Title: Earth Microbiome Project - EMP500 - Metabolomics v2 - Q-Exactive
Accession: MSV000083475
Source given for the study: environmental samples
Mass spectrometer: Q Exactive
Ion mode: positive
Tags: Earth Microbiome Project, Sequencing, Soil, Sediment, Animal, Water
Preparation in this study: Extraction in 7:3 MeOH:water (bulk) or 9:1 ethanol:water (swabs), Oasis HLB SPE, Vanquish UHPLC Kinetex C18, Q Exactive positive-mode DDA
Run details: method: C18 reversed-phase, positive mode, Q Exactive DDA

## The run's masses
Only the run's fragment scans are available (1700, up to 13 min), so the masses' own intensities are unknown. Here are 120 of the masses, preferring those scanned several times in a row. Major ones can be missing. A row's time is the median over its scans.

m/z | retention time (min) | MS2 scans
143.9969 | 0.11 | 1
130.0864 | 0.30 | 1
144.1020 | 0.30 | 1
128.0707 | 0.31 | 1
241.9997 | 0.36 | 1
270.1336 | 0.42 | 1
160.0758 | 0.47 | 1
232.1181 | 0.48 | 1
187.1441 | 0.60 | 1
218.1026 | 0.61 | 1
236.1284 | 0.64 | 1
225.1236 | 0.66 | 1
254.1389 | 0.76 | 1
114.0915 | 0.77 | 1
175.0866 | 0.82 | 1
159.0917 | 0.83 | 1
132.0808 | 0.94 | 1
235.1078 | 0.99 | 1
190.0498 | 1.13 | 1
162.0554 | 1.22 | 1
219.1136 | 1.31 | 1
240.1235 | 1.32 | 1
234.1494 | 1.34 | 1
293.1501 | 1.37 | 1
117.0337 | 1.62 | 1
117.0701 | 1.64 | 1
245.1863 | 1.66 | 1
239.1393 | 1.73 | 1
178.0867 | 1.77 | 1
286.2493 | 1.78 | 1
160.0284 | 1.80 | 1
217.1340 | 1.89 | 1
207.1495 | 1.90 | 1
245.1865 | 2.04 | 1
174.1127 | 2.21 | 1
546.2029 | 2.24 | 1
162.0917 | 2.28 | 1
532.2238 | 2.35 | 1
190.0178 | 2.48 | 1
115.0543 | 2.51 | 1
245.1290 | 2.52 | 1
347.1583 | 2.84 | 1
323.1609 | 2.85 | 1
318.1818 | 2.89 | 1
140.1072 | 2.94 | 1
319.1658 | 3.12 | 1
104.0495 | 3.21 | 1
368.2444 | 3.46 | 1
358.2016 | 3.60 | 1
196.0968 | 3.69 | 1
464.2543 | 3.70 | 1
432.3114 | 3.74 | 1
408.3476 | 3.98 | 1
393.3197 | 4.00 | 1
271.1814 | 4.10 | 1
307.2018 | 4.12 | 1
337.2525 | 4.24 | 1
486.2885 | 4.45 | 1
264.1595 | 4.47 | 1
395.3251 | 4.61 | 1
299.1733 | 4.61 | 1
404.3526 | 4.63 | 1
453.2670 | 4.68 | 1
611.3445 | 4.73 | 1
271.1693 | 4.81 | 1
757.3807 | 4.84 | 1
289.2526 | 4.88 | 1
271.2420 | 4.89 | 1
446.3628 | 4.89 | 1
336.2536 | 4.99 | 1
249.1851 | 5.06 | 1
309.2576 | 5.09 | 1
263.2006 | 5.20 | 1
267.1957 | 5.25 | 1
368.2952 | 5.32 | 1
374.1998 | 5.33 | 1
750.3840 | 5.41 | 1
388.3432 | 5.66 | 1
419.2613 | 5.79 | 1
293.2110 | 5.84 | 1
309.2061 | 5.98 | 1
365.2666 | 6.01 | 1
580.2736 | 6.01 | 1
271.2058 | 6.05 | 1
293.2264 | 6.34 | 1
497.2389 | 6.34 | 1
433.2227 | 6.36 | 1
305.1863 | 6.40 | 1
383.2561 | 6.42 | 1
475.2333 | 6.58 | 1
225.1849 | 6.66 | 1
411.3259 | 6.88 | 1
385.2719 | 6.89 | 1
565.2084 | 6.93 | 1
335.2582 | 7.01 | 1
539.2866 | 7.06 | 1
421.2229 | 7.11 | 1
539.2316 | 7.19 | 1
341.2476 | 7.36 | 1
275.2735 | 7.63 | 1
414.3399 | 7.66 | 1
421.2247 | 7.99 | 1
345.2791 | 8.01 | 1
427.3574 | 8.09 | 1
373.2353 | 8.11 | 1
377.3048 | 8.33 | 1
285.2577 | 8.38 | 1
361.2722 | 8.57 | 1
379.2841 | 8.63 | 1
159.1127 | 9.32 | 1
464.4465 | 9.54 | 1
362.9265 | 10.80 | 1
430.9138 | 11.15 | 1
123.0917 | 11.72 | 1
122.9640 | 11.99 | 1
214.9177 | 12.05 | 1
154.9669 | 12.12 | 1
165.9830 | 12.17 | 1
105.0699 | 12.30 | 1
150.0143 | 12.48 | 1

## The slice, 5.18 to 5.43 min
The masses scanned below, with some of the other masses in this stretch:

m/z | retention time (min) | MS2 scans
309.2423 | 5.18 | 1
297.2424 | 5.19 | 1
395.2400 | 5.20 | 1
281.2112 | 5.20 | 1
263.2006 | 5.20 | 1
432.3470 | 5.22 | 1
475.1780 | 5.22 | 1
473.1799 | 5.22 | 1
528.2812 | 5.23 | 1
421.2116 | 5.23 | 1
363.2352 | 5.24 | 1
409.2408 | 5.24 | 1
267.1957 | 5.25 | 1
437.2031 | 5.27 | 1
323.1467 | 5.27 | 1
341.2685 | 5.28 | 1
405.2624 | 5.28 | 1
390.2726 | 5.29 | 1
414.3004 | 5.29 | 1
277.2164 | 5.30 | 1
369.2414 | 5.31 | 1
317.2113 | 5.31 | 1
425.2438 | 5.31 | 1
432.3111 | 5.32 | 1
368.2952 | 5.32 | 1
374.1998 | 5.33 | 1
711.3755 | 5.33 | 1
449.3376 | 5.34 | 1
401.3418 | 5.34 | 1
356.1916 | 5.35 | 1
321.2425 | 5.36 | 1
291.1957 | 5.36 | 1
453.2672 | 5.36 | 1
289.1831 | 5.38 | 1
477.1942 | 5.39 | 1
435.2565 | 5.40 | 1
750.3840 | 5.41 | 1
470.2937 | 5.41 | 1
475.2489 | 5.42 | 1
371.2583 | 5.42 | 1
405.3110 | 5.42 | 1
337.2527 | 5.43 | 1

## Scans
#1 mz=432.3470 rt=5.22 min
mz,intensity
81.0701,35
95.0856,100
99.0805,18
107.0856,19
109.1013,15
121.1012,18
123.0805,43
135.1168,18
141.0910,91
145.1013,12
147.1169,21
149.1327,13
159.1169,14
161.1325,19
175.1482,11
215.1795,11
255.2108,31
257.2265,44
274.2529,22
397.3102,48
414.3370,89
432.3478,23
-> Peaks explained: 141.0910 C8H13O2+, 95.0856 C7H11+. Composition C27H46NO3+; not identified further. Confidence 0.98. Likely class: Steroids and steroid derivatives.

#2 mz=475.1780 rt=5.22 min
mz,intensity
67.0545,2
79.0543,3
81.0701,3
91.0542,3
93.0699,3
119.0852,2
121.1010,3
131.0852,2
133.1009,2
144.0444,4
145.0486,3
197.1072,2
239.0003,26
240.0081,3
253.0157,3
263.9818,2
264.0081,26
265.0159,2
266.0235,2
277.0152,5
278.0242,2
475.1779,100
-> Fragments with one fitting formula: 93.0699 C7H9+, 91.0542 C7H7+, 81.0701 C6H9+, 79.0543 C6H7+, 67.0545 C5H7+.

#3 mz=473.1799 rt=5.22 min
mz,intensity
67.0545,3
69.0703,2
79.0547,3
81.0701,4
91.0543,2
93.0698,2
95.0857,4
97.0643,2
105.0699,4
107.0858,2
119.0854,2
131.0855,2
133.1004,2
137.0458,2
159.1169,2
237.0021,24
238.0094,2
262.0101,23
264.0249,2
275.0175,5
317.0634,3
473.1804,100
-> Fragments with one fitting formula: 105.0699 C8H9+, 95.0857 C7H11+, 81.0701 C6H9+, 79.0547 C6H7+, 67.0545 C5H7+.

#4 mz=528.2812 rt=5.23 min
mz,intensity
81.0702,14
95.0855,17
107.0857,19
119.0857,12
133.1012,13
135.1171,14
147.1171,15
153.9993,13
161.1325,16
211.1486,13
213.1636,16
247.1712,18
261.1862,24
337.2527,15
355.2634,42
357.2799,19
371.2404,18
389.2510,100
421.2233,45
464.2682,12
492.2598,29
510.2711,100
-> Precursor loses H2O to 510.2711, 2 H2O to 492.2598. Fragments with one fitting formula: 161.1325 C12H17+, 147.1171 C11H15+, 135.1171 C10H15+, 107.0857 C8H11+, 95.0855 C7H11+.

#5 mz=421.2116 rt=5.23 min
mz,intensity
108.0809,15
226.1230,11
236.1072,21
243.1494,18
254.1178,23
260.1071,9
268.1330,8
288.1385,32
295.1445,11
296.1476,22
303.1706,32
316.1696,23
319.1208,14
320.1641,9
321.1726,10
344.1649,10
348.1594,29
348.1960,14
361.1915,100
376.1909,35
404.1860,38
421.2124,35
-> Assigned ions: 404.1860 C25H26NO4+, 361.1915 C23H25N2O2+. Tentative composition C25H29N2O4+. Confidence 0.70.

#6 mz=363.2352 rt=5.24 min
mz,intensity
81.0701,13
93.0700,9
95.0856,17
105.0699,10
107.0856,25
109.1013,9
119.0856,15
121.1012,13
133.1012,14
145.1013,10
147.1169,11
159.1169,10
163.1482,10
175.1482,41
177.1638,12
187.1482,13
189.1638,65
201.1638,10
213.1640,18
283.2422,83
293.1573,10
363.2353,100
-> Formula candidates: C22H35O2S+ 0.88. Assuming C22H35O2S+: fragments: 283.2422 C21H31+, 189.1638 C14H21+, 175.1482 C13H19+.

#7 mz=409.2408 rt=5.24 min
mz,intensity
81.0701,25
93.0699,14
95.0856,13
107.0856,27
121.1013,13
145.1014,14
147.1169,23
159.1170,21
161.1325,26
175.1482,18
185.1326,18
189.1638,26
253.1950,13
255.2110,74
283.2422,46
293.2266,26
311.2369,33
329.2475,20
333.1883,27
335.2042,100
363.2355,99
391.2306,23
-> Fragments: 363.2355 C22H35O2S+, 335.2042 C20H31O2S+, 311.2369 C22H31O+, 283.2422 C21H31+, 255.2110 C19H27+, 107.0856 C8H11+. C23H37O4S+; most likely C23H36O4S as [M+H]+. No structure assigned. Confidence 0.88. Likely class: Steroids and steroid derivatives.

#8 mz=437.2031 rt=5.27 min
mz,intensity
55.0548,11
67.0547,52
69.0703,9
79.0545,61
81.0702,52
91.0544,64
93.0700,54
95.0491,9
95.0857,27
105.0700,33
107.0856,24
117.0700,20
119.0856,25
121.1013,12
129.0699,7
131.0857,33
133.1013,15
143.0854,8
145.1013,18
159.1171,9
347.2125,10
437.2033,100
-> Formula candidates: C20H29N4O7+ 0.38; C19H33O11+ 0.30. Fragments with one fitting formula: 93.0700 C7H9+, 91.0544 C7H7+, 81.0702 C6H9+, 79.0545 C6H7+, 67.0547 C5H7+. Commonly read as 91.0544 (benzyl or tropylium), though other structures fit.

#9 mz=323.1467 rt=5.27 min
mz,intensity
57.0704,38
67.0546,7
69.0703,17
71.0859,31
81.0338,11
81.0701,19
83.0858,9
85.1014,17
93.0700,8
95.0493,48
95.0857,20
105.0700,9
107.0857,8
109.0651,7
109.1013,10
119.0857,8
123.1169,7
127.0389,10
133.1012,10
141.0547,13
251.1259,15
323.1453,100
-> Fragment formulas: 95.0857 C7H11+, 95.0493 C6H7O+, 71.0859 C5H11+, 57.0704 C4H9+. Tentative composition C15H24NaO6+. Confidence 0.57.

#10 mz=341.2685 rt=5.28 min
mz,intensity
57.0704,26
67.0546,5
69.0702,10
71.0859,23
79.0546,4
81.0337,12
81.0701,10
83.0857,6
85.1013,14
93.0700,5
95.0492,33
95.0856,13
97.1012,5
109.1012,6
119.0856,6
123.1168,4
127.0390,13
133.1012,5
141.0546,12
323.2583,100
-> Fragment formulas: 323.2583 C20H35O3+, 127.0390 C6H7O3+, 95.0492 C6H7O+, 85.1013 C6H13+, 71.0859 C5H11+, 57.0704 C4H9+. C20H37O4+; most likely C20H36O4 as [M+H]+. No structure assigned. Confidence 0.83.

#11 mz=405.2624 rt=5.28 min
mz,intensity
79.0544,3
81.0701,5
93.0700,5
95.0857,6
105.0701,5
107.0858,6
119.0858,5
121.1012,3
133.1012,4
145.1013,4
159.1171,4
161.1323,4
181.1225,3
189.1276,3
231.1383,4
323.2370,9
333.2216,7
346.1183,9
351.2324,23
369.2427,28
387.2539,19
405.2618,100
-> Fragment formulas: 387.2539 C24H35O4+, 369.2427 C24H33O3+, 351.2324 C24H31O2+, 323.2370 C23H31O+. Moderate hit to 3a-7,12-diketo-cholanic-acid, CC(CCC(=O)O)C1CCC2C3C(=O)CC4CC(O)CCC4(C)C3CC(=O)C12C; C24H36O5 as [M+H]+. The formula is firmer than the structure.

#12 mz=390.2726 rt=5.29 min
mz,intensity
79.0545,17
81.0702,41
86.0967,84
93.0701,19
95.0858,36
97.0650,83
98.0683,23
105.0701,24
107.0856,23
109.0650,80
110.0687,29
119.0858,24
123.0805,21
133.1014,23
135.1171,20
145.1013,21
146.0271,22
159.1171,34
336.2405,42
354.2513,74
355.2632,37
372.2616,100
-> Formula candidates: C20H37N3NaO3+ 0.16. Precursor loses H2O to 372.2616, 2 H2O to 354.2513, 3 H2O to 336.2405. Fragments with one fitting formula: 109.0650 C7H9O+, 97.0650 C6H9O+, 95.0858 C7H11+, 86.0967 C5H12N+, 81.0702 C6H9+. Commonly read as 86.0967 (leucine or isoleucine immonium), though other structures fit.

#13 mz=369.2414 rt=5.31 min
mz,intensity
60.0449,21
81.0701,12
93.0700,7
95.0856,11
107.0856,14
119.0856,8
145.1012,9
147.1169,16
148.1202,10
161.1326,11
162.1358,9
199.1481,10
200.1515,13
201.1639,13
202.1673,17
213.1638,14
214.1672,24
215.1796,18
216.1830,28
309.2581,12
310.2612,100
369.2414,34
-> Tentative composition C24H33O3+. A better scan would help confirm this.

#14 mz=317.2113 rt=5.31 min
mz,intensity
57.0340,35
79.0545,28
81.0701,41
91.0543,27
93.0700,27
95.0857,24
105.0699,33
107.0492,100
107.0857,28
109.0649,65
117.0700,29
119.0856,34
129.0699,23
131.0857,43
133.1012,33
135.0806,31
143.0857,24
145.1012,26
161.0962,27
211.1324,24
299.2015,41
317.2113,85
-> Fragment formulas: 131.0857 C10H11+, 109.0649 C7H9O+, 107.0492 C7H7O+, 81.0701 C6H9+. Tentatively the lipid FA 20:6;O (C20H28O3, [M+H]+). Confidence 0.50.

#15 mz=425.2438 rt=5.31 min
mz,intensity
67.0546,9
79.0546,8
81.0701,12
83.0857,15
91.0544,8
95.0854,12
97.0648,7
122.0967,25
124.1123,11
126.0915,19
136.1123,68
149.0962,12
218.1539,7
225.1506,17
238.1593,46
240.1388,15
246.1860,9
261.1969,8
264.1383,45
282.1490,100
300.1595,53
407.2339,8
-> Assigned product ions: 300.1595 C18H22NO3+, 282.1490 C18H20NO2+, 136.1123 C9H14N+. Formula only (level 4): C25H32N2O4, [M+H]+.

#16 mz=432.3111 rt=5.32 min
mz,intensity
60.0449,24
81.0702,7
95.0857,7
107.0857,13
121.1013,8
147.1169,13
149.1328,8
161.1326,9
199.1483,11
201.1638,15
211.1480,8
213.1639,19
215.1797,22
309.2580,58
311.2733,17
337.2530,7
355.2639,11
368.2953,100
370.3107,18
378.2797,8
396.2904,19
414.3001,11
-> Fragments: 396.2904 C26H38NO2+, 368.2953 C25H38NO+, 309.2580 C23H33+, 215.1797 C16H23+, 213.1639 C16H21+, 60.0449 C2H6NO+. Composition C26H42NO4+; not identified further. Confidence 0.99. Likely class: Steroids and steroid derivatives.

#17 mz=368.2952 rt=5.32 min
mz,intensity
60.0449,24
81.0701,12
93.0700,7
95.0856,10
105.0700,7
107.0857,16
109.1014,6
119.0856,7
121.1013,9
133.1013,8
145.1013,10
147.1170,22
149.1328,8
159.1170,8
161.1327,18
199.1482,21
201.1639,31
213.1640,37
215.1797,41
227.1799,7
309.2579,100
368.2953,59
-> Assigned product ions: 309.2579 C23H33+, 215.1797 C16H23+, 213.1640 C16H21+. Tentative composition C25H38NO+. Confidence 0.69.

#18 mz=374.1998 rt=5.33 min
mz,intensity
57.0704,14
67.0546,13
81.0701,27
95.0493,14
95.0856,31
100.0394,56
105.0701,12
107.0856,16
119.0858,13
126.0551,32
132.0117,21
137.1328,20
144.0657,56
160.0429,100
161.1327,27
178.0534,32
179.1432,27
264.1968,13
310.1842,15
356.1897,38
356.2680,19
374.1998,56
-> Fragment formulas: 356.1897 C18H30NO4S+, 160.0429 C6H10NO2S+, 144.0657 C6H10NO3+, 100.0394 C4H6NO2+. Tentative composition C18H32NO5S+. Confidence 0.78.

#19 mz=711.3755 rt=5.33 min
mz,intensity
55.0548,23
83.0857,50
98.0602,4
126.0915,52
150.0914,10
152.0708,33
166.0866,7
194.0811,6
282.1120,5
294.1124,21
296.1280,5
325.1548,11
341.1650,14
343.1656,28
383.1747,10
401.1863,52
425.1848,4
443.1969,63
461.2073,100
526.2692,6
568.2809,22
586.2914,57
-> Fragments with one fitting formula: 166.0866 C9H12NO2+, 152.0708 C8H10NO2+, 150.0914 C9H12NO+, 126.0915 C7H12NO+, 83.0857 C6H11+.

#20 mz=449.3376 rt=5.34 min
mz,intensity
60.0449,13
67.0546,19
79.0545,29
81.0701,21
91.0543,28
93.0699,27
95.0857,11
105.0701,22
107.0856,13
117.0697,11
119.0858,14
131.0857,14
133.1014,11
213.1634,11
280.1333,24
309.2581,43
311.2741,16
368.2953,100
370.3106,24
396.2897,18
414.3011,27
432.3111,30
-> Composition C26H45N2O4+; not identified further. Confidence 0.94.

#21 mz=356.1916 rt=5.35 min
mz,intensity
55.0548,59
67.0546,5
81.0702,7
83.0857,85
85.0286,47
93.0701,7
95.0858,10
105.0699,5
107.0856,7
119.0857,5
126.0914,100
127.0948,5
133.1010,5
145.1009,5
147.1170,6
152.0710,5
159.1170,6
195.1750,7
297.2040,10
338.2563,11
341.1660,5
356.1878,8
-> Fragments with one fitting formula: 126.0914 C7H12NO+, 95.0858 C7H11+, 85.0286 C4H5O2+, 83.0857 C6H11+, 81.0702 C6H9+.

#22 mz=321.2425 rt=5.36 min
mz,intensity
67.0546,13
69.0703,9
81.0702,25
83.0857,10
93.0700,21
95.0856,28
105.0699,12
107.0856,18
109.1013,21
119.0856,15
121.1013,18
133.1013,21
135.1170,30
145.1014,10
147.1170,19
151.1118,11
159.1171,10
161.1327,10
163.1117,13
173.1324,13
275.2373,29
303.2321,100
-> Assigned ions: 303.2321 C20H31O2+, 275.2373 C19H31O+, 135.1170 C10H15+. Tentatively 12,15-Epoxy-13,14-dimethyloctadeca-12,14,16-trienoic acid, CC=Cc1oc(CCCCCCCCCCC(=O)O)c(C)c1C or a related isomer (C20H32O3, [M+H]+). Confidence 0.56.

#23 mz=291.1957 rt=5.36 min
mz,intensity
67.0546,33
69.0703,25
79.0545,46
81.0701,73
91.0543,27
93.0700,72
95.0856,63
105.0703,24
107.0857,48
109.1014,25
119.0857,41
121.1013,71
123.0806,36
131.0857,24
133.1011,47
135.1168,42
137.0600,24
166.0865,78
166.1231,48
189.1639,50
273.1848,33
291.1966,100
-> Fragment formulas: 95.0856 C7H11+, 93.0700 C7H9+, 81.0701 C6H9+. Composition C18H27O3+; not identified further. Confidence 1.00.

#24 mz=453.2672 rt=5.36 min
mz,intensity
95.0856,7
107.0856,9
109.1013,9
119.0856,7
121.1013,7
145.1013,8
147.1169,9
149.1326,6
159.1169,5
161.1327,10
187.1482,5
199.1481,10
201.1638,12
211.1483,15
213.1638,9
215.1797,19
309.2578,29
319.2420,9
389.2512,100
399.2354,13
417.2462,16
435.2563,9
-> Tentative composition C25H41O5S+. Confidence 0.51.

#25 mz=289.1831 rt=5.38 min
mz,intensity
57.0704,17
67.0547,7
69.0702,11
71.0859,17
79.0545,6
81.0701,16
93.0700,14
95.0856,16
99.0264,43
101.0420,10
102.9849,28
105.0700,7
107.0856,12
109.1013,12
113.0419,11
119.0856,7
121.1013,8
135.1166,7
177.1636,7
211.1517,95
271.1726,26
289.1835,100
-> Fragment formulas: 211.1517 C13H23S+, 99.0264 C5H7S+. Tentative composition C15H29O3S+. Confidence 0.77.

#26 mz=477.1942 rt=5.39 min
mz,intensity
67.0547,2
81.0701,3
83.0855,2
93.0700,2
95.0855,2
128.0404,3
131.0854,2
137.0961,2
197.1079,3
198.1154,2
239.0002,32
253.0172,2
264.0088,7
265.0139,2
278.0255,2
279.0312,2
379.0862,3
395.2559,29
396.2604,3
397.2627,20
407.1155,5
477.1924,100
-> Fragments with one fitting formula: 131.0854 C10H11+, 95.0855 C7H11+, 93.0700 C7H9+, 83.0855 C6H11+, 81.0701 C6H9+.

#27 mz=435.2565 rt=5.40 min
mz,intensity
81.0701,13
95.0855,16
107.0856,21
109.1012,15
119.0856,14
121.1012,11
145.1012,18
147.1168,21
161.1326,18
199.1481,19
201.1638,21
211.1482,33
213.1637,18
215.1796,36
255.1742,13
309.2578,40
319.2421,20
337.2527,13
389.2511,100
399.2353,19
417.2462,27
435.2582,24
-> Assigned ions: 389.2511 C24H37O2S+, 309.2578 C23H33+, 215.1796 C16H23+, 211.1482 C16H19+. Formula only (level 4): ion C25H39O4S+; adduct uncertain.

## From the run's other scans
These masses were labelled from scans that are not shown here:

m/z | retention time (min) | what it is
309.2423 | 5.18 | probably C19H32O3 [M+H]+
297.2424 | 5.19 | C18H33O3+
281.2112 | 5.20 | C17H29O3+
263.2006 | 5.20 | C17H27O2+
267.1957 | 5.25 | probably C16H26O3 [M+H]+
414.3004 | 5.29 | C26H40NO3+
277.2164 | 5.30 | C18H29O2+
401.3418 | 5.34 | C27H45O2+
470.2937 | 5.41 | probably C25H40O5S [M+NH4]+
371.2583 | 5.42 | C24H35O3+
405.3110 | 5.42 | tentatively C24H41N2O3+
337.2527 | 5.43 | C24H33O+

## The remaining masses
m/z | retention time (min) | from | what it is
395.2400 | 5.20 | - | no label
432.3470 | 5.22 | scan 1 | C27H46NO3+
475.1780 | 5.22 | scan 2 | no label
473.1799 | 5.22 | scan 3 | no label
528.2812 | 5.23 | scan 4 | no label
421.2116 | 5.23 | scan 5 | tentatively C25H29N2O4+
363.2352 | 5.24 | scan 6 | no label
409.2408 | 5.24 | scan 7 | probably C23H36O4S [M+H]+
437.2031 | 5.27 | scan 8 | no label
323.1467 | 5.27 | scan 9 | tentatively C15H24NaO6+
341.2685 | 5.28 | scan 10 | probably C20H36O4 [M+H]+
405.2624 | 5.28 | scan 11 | tentatively 3a-7,12-diketo-cholanic-acid or an isomer, C24H36O5 [M+H]+
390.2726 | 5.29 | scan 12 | no label
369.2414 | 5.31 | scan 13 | tentatively C24H33O3+
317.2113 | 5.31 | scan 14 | tentatively FA 20:6;O, C20H28O3 [M+H]+
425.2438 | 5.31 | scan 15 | probably C25H32N2O4 [M+H]+
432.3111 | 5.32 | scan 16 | C26H42NO4+
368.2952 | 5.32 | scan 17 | tentatively C25H38NO+
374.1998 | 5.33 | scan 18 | tentatively C18H32NO5S+
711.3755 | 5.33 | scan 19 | no label
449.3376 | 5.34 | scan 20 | C26H45N2O4+
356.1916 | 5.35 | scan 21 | no label
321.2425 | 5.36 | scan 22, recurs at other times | tentatively 12,15-Epoxy-13,14-dimethyloctadeca-12,14,16-trienoic acid or an isomer, C20H32O3 [M+H]+ (perhaps background, or a peak's tail)
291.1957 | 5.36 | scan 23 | C18H27O3+
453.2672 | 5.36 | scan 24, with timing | probably [M+H]+ of the molecule that gives 470.2937 (C25H40O5S)
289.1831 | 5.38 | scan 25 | tentatively C15H29O3S+
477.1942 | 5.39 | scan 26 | no label
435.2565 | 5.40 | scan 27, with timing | probably [M+H-H2O]+ of the molecule that gives 470.2937 (C25H40O5S)
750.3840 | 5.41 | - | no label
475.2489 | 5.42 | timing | probably [M+Na]+ of the molecule that gives 470.2937 (C25H40O5S)

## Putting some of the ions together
- At 5.41 min, 4 masses probably come from one molecule, C25H40O5S: 470.2937 [M+NH4]+, 453.2672 [M+H]+, 475.2489 [M+Na]+ and 435.2565 [M+H-H2O]+.